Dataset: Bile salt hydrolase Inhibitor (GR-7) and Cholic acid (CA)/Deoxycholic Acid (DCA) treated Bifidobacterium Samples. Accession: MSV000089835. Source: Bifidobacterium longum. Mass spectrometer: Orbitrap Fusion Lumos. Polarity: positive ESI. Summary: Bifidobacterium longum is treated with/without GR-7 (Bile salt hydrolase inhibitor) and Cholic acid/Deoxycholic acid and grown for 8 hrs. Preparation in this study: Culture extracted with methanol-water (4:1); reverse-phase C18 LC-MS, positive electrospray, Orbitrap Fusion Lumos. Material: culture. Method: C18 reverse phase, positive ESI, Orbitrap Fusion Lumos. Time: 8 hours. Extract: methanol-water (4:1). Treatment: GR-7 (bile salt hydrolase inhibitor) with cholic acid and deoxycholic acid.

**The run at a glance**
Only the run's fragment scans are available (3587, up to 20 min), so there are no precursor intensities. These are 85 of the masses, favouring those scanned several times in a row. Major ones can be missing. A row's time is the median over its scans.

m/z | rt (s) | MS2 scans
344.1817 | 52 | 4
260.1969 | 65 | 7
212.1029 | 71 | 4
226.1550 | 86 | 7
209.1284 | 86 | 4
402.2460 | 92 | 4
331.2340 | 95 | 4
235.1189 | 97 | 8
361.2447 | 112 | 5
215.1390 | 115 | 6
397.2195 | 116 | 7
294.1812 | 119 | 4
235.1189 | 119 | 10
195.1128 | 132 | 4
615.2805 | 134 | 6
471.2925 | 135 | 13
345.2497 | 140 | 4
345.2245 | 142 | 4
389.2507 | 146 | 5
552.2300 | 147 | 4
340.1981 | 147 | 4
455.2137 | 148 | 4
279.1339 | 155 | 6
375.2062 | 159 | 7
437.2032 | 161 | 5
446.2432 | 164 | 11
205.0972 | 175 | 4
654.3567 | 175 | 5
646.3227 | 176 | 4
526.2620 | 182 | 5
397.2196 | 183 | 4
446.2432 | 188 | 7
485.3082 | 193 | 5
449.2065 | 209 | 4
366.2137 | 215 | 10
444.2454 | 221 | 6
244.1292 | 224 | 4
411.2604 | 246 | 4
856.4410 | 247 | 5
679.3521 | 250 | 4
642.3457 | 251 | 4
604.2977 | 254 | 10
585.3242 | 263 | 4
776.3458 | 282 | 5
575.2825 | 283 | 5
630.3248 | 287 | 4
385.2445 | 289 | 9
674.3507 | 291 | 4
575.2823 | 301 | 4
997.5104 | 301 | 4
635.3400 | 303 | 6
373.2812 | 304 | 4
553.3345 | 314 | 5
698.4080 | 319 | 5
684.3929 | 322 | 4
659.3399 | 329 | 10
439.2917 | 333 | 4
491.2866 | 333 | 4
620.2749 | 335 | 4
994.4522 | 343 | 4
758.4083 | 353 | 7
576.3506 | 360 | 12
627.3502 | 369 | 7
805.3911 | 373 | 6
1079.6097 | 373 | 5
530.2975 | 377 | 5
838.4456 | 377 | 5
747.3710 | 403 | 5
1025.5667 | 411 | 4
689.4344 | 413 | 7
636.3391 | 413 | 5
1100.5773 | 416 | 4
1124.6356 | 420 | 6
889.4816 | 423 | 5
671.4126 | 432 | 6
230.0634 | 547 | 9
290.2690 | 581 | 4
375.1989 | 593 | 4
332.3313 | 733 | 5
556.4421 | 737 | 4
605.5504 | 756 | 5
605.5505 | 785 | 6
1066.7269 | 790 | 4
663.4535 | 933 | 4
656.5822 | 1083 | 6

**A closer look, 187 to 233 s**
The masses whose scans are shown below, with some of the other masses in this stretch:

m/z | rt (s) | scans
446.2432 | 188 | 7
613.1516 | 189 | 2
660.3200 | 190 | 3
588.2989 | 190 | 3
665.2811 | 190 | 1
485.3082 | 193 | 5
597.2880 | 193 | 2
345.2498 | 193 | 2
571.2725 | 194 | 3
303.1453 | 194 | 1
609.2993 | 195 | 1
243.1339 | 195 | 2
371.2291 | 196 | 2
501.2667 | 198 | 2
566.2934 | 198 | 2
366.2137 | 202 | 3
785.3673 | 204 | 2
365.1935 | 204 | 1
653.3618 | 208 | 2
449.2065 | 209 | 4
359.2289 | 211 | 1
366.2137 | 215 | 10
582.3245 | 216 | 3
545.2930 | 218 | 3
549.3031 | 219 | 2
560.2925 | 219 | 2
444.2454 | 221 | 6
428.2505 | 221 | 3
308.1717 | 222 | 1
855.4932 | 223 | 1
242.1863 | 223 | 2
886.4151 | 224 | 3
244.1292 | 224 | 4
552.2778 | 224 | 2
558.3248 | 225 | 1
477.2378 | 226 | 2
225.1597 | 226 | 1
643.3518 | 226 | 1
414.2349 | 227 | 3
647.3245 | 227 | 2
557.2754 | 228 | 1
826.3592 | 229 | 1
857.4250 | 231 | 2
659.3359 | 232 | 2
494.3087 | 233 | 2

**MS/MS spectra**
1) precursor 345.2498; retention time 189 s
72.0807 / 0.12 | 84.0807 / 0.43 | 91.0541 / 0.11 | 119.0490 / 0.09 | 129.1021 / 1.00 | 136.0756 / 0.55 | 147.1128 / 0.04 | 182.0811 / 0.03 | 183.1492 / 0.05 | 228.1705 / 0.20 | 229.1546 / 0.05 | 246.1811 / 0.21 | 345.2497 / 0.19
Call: [M+H]+ of C16H32N4O4; a weak lead is Val-Lys-Val, CC(C)C(N)C(=O)NC(CCCCN)C(=O)NC(C(=O)O)C(C)C or something close to it.
Candidates for C16H32N4O4 [M+H]+, with the chance of each: Val-Lys-Val, CC(C)C(N)C(=O)NC(CCCCN)C(=O)NC(C(=O)O)C(C)C, p=40%; other, p=60%
Annotated peaks: 345.2497 C16H33N4O4+ precursor; 246.1811 C11H24N3O3+ loss of C5H9NO; 229.1546 C11H21N2O3+; 228.1705 C11H22N3O2+; 183.1492 C10H19N2O+; 136.0756 C8H10NO+; 129.1021 C6H13N2O+; 119.0490 C8H7O+; 91.0541 C7H7+; 84.0807 C5H10N+; 72.0807 C4H10N+

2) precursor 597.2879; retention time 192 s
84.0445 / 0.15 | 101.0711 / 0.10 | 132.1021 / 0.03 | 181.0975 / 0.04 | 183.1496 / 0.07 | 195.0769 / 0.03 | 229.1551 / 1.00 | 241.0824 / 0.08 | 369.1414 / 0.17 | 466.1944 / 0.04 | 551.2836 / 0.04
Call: Ion C26H41N6O10+, likely [M+H]+ of C26H40N6O10; structure open.
Candidates for C26H40N6O10 [M+H]+, with the chance of each: CCC(C)C(NC(=O)C1CCCN1C(=O)C(CCC(N)=O)NC(=O)C(CCC(=O)O)NC(=O)C1CCC(=O)N1)C(=O)O (in silico), p=11%; CC(C)CC(NC(=O)C1CCCN1C(=O)C(CCC(N)=O)NC(=O)C(CCC(=O)O)NC(=O)C1CCC(=O)N1)C(=O)O (in silico), p=3%; other, p=86%
Annotated peaks: 369.1414 C17H23NO8+•; 229.1551 C11H21N2O3+; 183.1496 C10H19N2O+; 101.0711 C4H9N2O+; 84.0445 C4H6NO+

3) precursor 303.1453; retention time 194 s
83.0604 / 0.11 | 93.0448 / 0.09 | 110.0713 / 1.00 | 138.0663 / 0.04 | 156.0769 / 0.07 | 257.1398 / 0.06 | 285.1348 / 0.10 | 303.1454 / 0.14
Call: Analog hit: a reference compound | O=C(Cc1ccccc1)NC(Cc1cnc[nH]1)C(=O)O | [M+H]+ | delta +29.0265 | +CH3N. Ion C15H19N4O3+, neutral C15H18N4O3. The link is tentative.
Annotated peaks: 303.1454 C15H19N4O3+ precursor; 285.1348 C15H17N4O2+ loss of H2O; 257.1398 C14H17N4O+ loss of CH2O2; 156.0769 C6H10N3O2+; 110.0713 C5H8N3+; 93.0448 C5H5N2+; 83.0604 C4H7N2+

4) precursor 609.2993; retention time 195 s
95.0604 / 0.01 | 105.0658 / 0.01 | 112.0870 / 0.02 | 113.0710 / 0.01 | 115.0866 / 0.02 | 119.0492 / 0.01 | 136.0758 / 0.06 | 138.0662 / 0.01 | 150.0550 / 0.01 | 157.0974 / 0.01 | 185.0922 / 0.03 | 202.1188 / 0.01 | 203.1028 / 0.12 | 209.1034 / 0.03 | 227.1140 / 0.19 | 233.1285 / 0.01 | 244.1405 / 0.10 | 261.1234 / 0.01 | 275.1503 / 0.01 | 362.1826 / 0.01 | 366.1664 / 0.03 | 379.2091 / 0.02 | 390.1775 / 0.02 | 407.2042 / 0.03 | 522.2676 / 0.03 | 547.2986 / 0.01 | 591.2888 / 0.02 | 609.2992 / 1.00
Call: Ion C26H41N8O9+, likely [M+H]+ of C26H40N8O9; structure open.
Candidates for C26H40N8O9 [M+H]+, with the chance of each: N=C(N)NCCCC(NC(=O)C(N)CO)C(=O)NC(Cc1ccc(O)cc1)C(=O)N1CCCC1C(=O)NC(CO)C(=O)O (in silico), p=14%; other, p=86%
Annotated peaks: 609.2992 C26H41N8O9+ precursor; 591.2888 C26H39N8O8+ loss of H2O; 547.2986 C25H39N8O6+ loss of CH2O3; 522.2676 C23H36N7O7+ loss of C3H5NO2; 407.2042 C18H27N6O5+; 390.1775 C18H24N5O5+; 379.2091 C17H27N6O4+; 366.1664 C17H24N3O6+; 362.1826 C17H24N5O4+; 275.1503 C14H19N4O2+; 261.1234 C14H17N2O3+; 244.1405 C9H18N5O3+; 233.1285 C13H17N2O2+; 227.1140 C9H15N4O3+; 209.1034 C9H13N4O2+; 203.1028 C8H15N2O4+; 202.1188 C8H16N3O3+; 185.0922 C8H13N2O3+; 157.0974 C7H13N2O2+; 150.0550 C8H8NO2+; 138.0662 C6H8N3O+; 136.0758 C8H10NO+; 115.0866 C5H11N2O+; 113.0710 C5H9N2O+; 112.0870 C5H10N3+; 95.0604 C5H7N2+

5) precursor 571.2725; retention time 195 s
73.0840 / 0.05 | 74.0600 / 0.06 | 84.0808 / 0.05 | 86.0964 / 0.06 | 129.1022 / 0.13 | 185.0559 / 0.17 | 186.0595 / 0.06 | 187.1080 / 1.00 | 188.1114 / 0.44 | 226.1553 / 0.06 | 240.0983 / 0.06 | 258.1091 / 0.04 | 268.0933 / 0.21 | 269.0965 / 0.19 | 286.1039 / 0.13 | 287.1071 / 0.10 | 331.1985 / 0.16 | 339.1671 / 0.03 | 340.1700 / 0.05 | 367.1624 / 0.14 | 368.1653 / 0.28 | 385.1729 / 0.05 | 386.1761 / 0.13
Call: Ion formula C24H39N6O10+; adduct and structure open. This ion alone may not settle the call.
Annotated peaks: 386.1761 C13H28N3O10+; 368.1653 C13H26N3O9+; 367.1624 C18H25NO7+•; 286.1039 C11H16N3O6+; 268.0933 C11H14N3O5+; 240.0983 C10H14N3O4+; 226.1553 C11H20N3O2+; 187.1080 C8H15N2O3+; 129.1022 C6H13N2O+; 86.0964 C5H12N+; 84.0808 C5H10N+; 74.0600 C3H8NO+

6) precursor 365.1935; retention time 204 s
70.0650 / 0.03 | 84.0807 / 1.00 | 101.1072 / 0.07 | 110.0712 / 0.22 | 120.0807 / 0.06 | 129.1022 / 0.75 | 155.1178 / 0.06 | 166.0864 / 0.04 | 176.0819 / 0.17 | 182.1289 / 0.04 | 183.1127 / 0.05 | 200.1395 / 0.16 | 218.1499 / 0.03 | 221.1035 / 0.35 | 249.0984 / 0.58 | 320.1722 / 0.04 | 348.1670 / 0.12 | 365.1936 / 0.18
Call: Precursor loses NH3 to 348.1670. Formula candidates: C16H25N6O4+ 0.56. The first would be C16H24N6O4 as [M+H]+. If C16H25N6O4+: fragments: 348.1670 C16H22N5O4+, 249.0984 C11H13N4O3+, 221.1035 C10H13N4O2+, 200.1395 C9H18N3O2+, 183.1127 C9H15N2O2+, 176.0819 C9H10N3O+, 155.1178 C8H15N2O+, 129.1022 C6H13N2O+, 120.0807 C8H10N+, 110.0712 C5H8N3+, 101.1072 C5H13N2+, 84.0807 C5H10N+.

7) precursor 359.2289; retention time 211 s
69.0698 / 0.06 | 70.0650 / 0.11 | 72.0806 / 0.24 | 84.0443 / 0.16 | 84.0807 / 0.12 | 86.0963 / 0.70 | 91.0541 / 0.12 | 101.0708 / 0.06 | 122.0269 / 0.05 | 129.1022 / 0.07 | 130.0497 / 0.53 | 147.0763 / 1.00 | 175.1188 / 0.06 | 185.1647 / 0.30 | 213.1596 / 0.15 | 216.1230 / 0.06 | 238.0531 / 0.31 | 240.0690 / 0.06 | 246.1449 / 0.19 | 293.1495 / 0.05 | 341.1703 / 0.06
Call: Ion C16H31N4O5+, likely [M+H]+ of C16H30N4O5; structure open.
Candidates for C16H30N4O5 [M+H]+, with the chance of each: Val-Leu-Gln, CC(C)CC(NC(=O)C(N)C(C)C)C(=O)NC(CCC(N)=O)C(=O)O, p=21%; Val-Ile-Gln, CCC(C)C(NC(=O)C(N)C(C)C)C(=O)NC(CCC(N)=O)C(=O)O, p=12%; other, p=67%
Annotated peaks: 246.1449 C10H20N3O4+; 216.1230 C10H18NO4+; 213.1596 C11H21N2O2+; 185.1647 C10H21N2O+; 175.1188 C6H15N4O2+; 147.0763 C5H11N2O3+; 130.0497 C5H8NO3+; 129.1022 C6H13N2O+; 101.0708 C4H9N2O+; 91.0541 C7H7+; 86.0963 C5H12N+; 84.0807 C5H10N+; 84.0443 C4H6NO+; 72.0806 C4H10N+; 70.0650 C4H8N+; 69.0698 C5H9+

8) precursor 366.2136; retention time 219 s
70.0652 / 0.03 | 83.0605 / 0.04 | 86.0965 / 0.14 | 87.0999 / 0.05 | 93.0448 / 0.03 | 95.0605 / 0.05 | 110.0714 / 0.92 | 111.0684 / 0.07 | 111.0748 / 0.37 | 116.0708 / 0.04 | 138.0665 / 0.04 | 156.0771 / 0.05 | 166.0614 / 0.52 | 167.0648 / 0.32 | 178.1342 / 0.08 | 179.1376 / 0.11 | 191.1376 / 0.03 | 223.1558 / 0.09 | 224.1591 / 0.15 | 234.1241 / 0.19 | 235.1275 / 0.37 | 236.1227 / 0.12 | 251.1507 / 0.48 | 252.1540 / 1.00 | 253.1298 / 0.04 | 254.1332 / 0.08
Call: Ion formula C17H28N5O4+; adduct and structure open.
Annotated peaks: 251.1507 C12H19N4O2+; 234.1241 C12H16N3O2+; 223.1558 C11H19N4O+; 178.1342 C10H16N3+; 166.0614 C7H8N3O2+; 156.0771 C6H10N3O2+; 116.0708 C5H10NO2+; 110.0714 C5H8N3+; 95.0605 C5H7N2+; 86.0965 C5H12N+; 83.0605 C4H7N2+

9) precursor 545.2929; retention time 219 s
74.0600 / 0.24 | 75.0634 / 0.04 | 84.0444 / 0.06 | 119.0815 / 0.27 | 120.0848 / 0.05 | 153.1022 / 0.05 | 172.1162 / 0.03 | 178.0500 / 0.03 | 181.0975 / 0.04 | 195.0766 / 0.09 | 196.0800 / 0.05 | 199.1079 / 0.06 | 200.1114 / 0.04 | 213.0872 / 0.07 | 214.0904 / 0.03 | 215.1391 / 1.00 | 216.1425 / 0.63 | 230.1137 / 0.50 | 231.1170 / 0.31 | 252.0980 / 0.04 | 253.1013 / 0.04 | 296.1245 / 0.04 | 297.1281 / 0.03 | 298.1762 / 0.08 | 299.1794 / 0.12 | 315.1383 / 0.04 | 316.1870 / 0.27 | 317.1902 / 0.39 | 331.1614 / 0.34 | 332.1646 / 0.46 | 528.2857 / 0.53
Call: Ion C23H41N6O9+, likely [M+H]+ of C23H40N6O9; structure open.
Candidates for C23H40N6O9 [M+H]+, with the chance of each: CC(C)C(NC(=O)C1CCCN1C(=O)C(NC(=O)C(CCC(N)=O)NC(=O)C(N)C(C)O)C(C)O)C(=O)O (in silico), p=13%; other, p=87%
Annotated peaks: 331.1614 C13H23N4O6+; 316.1870 C14H26N3O5+; 298.1762 C14H24N3O4+; 252.0980 C11H14N3O4+; 231.1170 C18H15+; 230.1137 C9H16N3O4+; 215.1391 C10H19N2O3+; 199.1079 C9H15N2O3+; 195.0766 C9H11N2O3+; 153.1022 C8H13N2O+; 119.0815 C4H11N2O2+; 84.0444 C4H6NO+; 74.0600 C3H8NO+

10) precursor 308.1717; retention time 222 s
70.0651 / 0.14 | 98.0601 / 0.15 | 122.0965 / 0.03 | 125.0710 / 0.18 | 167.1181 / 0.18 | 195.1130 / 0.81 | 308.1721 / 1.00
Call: Ion C14H22N5O3+, likely [M+H]+ of C14H21N5O3; structure open.
Annotated peaks: 308.1721 C14H22N5O3+ precursor; 195.1130 C10H15N2O2+; 167.1181 C9H15N2O+; 125.0710 C6H9N2O+; 122.0965 C8H12N+; 98.0601 C5H8NO+; 70.0651 C4H8N+

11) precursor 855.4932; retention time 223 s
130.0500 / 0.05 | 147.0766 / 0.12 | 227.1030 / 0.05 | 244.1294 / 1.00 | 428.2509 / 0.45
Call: Ion C38H67N10O12+, likely [2M+H]+ of C19H33N5O6; structure open. This ion alone may not settle the call.
Annotated peaks: 147.0766 C5H11N2O3+; 130.0500 C5H8NO3+

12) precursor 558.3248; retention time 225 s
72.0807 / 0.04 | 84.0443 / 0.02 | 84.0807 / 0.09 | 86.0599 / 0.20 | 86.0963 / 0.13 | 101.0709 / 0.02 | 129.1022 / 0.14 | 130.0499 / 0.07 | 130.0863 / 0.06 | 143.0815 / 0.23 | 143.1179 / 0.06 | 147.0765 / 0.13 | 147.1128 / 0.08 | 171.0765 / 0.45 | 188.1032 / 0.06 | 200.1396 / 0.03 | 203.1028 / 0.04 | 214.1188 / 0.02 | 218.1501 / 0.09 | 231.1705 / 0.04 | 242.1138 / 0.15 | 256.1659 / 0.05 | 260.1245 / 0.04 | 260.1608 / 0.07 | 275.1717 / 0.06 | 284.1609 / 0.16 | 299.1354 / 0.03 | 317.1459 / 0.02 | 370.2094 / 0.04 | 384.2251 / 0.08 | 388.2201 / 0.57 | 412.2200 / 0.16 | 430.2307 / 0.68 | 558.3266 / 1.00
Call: Ion C24H44N7O8+, likely [M+H]+ of C24H43N7O8; structure open. A better scan would help confirm this.
Annotated peaks: 558.3266 C24H44N7O8+ precursor; 412.2200 C20H32N2O7+•; 388.2201 C18H32N2O7+•; 384.2251 C19H32N2O6+•; 299.1354 C12H19N4O5+; 275.1717 C11H23N4O4+; 256.1659 C12H22N3O3+; 231.1705 C11H23N2O3+; 218.1501 C9H20N3O3+; 188.1032 C7H14N3O3+; 171.0765 C7H11N2O3+; 147.1128 C6H15N2O2+; 147.0765 C5H11N2O3+; 143.1179 C7H15N2O+; 143.0815 C6H11N2O2+; 130.0863 C6H12NO2+; 130.0499 C5H8NO3+; 129.1022 C6H13N2O+; 86.0963 C5H12N+; 86.0599 C4H8NO+; 84.0807 C5H10N+; 72.0807 C4H10N+

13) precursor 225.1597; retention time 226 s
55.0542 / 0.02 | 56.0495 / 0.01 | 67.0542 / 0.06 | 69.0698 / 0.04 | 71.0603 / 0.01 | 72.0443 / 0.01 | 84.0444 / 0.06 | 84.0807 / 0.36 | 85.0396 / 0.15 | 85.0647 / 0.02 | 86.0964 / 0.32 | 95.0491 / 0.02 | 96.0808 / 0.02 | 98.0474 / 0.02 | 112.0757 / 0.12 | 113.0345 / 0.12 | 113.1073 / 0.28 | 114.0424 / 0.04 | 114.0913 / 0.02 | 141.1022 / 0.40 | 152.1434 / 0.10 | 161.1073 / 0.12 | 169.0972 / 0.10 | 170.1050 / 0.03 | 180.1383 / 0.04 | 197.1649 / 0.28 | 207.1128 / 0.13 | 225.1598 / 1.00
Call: Ion C12H21N2O2+, likely [M+H]+ of C12H20N2O2; structure open.
Annotated peaks: 225.1598 C12H21N2O2+ precursor; 197.1649 C11H21N2O+ loss of CO; 180.1383 C11H18NO+ loss of CH3NO; 169.0972 C8H13N2O2+ loss of C4H8; 161.1073 C10H13N2+; 152.1434 C10H18N+ loss of C2H3NO2; 141.1022 C7H13N2O+ loss of C5H8O; 114.0913 C6H12NO+; 113.1073 C6H13N2+; 113.0345 C4H5N2O2+; 112.0757 C6H10NO+; 96.0808 C6H10N+; 95.0491 C6H7O+; 86.0964 C5H12N+; 85.0647 C5H9O+; 85.0396 C3H5N2O+; 84.0807 C5H10N+; 84.0444 C4H6NO+; 69.0698 C5H9+; 67.0542 C5H7+; 55.0542 C4H7+

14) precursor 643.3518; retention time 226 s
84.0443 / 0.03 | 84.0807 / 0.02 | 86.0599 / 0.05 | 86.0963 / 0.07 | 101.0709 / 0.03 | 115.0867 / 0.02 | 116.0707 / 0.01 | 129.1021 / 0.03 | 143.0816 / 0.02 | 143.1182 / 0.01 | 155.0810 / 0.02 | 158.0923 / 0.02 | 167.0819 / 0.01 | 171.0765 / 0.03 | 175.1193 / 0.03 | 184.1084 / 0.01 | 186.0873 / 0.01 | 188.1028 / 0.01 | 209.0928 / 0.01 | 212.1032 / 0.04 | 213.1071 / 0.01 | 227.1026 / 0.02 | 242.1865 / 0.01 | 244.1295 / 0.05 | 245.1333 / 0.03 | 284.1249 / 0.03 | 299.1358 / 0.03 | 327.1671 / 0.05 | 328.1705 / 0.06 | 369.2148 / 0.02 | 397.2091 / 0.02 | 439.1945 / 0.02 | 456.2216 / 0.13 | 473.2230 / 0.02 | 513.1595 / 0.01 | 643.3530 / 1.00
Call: Fragments with one fitting formula: 171.0765 C7H11N2O3+, 158.0923 C6H12N3O2+, 155.0810 C7H11N2O2+, 143.1182 C7H15N2O+, 143.0816 C6H11N2O2+, 129.1021 C6H13N2O+, 116.0707 C5H10NO2+, 115.0867 C5H11N2O+, 101.0709 C4H9N2O+, 86.0963 C5H12N+, 86.0599 C4H8NO+, 84.0807 C5H10N+, 84.0443 C4H6NO+.

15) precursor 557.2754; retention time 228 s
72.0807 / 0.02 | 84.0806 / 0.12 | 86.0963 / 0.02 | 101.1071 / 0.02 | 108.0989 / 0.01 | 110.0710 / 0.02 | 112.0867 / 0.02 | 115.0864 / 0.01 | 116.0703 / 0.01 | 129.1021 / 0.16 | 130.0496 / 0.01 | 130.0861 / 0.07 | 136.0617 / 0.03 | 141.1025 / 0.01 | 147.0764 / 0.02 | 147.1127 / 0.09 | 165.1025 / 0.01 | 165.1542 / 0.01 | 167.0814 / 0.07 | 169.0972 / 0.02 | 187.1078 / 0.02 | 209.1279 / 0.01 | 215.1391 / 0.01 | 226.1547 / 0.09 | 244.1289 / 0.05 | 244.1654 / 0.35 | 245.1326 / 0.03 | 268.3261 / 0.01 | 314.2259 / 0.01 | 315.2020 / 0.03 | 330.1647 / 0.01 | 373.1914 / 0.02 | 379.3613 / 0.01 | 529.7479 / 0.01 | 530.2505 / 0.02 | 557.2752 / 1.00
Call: Fragments with one fitting formula: 169.0972 C8H13N2O2+, 167.0814 C8H11N2O2+, 147.1127 C6H15N2O2+, 136.0617 C5H6N5+, 130.0861 C6H12NO2+, 129.1021 C6H13N2O+, 110.0710 C5H8N3+, 101.1071 C5H13N2+, 86.0963 C5H12N+, 84.0806 C5H10N+, 72.0807 C4H10N+. Formula candidates: C32H37N4O5+ 0.16.

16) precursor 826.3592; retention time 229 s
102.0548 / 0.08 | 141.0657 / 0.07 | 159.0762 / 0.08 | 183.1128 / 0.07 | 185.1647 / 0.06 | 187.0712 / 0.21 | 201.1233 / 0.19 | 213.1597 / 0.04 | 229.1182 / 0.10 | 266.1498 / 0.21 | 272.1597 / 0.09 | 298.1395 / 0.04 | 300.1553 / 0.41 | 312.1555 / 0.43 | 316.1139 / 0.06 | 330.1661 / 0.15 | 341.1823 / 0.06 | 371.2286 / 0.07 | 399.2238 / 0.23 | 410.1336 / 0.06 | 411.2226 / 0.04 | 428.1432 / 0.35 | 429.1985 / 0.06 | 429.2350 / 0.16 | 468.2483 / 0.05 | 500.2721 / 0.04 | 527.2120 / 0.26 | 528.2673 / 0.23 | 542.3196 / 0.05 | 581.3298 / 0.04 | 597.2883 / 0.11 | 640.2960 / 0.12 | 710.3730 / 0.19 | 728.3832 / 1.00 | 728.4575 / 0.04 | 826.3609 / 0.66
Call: Precursor loses H3PO4 to 728.3832. Fragments with one fitting formula: 159.0762 C6H11N2O3+, 141.0657 C6H9N2O2+, 102.0548 C4H8NO2+.

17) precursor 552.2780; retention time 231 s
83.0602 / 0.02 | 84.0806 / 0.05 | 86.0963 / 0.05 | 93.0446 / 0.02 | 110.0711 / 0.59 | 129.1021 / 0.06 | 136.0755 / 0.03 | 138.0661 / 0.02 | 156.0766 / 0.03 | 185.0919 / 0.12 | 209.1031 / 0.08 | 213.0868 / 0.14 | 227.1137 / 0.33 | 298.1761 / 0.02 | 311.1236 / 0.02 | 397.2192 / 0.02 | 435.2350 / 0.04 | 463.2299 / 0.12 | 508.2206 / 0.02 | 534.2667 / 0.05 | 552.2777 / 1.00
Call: Ion formula probably C24H38N7O8+. Likely class: Polypeptides.
Annotated peaks: 552.2777 C24H38N7O8+ precursor; 534.2667 C24H36N7O7+ loss of H2O; 463.2299 C21H31N6O6+ loss of C3H7NO2; 435.2350 C20H31N6O5+; 397.2192 C17H29N6O5+; 227.1137 C9H15N4O3+; 213.0868 C9H13N2O4+; 209.1031 C9H13N4O2+; 185.0919 C8H13N2O3+; 156.0766 C6H10N3O2+; 136.0755 C8H10NO+; 129.1021 C6H13N2O+; 110.0711 C5H8N3+; 86.0963 C5H12N+; 84.0806 C5H10N+

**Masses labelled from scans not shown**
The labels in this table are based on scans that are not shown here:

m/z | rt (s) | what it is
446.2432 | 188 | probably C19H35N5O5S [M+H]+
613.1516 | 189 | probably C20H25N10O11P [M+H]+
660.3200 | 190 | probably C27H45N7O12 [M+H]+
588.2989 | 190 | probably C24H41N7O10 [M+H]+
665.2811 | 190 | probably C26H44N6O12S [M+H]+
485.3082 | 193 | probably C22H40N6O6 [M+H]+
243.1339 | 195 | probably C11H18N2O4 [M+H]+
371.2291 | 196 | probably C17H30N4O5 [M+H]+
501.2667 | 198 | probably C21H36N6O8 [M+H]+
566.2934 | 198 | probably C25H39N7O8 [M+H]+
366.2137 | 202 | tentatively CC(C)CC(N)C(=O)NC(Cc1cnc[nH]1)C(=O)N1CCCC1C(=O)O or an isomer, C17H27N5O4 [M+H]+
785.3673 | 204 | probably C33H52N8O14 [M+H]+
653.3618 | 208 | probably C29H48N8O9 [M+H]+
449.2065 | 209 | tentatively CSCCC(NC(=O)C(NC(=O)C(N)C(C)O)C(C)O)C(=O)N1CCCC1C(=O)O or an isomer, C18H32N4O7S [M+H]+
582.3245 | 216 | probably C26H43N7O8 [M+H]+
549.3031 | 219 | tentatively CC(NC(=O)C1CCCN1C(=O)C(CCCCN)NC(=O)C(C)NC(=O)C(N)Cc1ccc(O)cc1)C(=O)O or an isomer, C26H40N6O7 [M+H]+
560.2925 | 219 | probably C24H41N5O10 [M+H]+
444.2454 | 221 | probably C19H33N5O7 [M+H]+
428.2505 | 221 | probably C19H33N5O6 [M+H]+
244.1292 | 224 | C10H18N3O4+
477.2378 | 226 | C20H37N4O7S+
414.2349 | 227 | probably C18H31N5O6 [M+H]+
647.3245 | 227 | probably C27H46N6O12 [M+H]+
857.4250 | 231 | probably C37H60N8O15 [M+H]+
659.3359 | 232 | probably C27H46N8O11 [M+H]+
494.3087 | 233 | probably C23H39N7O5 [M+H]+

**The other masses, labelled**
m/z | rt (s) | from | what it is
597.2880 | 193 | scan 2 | probably C26H40N6O10 [M+H]+
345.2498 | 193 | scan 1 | tentatively Val-Lys-Val or an isomer, C16H32N4O4 [M+H]+
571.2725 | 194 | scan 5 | probably C24H39N6O10+
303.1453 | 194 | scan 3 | probably C15H18N4O3 [M+H]+
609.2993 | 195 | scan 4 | probably C26H40N8O9 [M+H]+
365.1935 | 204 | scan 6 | unknown
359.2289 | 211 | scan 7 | probably C16H30N4O5 [M+H]+
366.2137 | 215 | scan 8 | C17H28N5O4+
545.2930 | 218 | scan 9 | probably C23H40N6O9 [M+H]+
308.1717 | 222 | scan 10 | probably C14H21N5O3 [M+H]+
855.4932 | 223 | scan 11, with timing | probably [2M+H]+ of the molecule that gives 428.2505 (C19H33N5O6)
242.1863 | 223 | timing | probably [M+NH4]+ of the molecule that gives 225.1597 (C12H20N2O2)
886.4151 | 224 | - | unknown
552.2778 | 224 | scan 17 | tentatively C24H38N7O8+
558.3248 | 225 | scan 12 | probably C24H43N7O8 [M+H]+
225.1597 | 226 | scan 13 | probably C12H20N2O2 [M+H]+
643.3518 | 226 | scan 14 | unknown
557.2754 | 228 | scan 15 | unknown
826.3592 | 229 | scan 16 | unknown

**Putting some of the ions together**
- At 221 s, 2 masses probably come from one molecule, C19H33N5O6: 428.2505 [M+H]+ and 855.4932 [2M+H]+.
- At 226 s, 2 masses probably come from one molecule, C12H20N2O2: 225.1597 [M+H]+ and 242.1863 [M+NH4]+.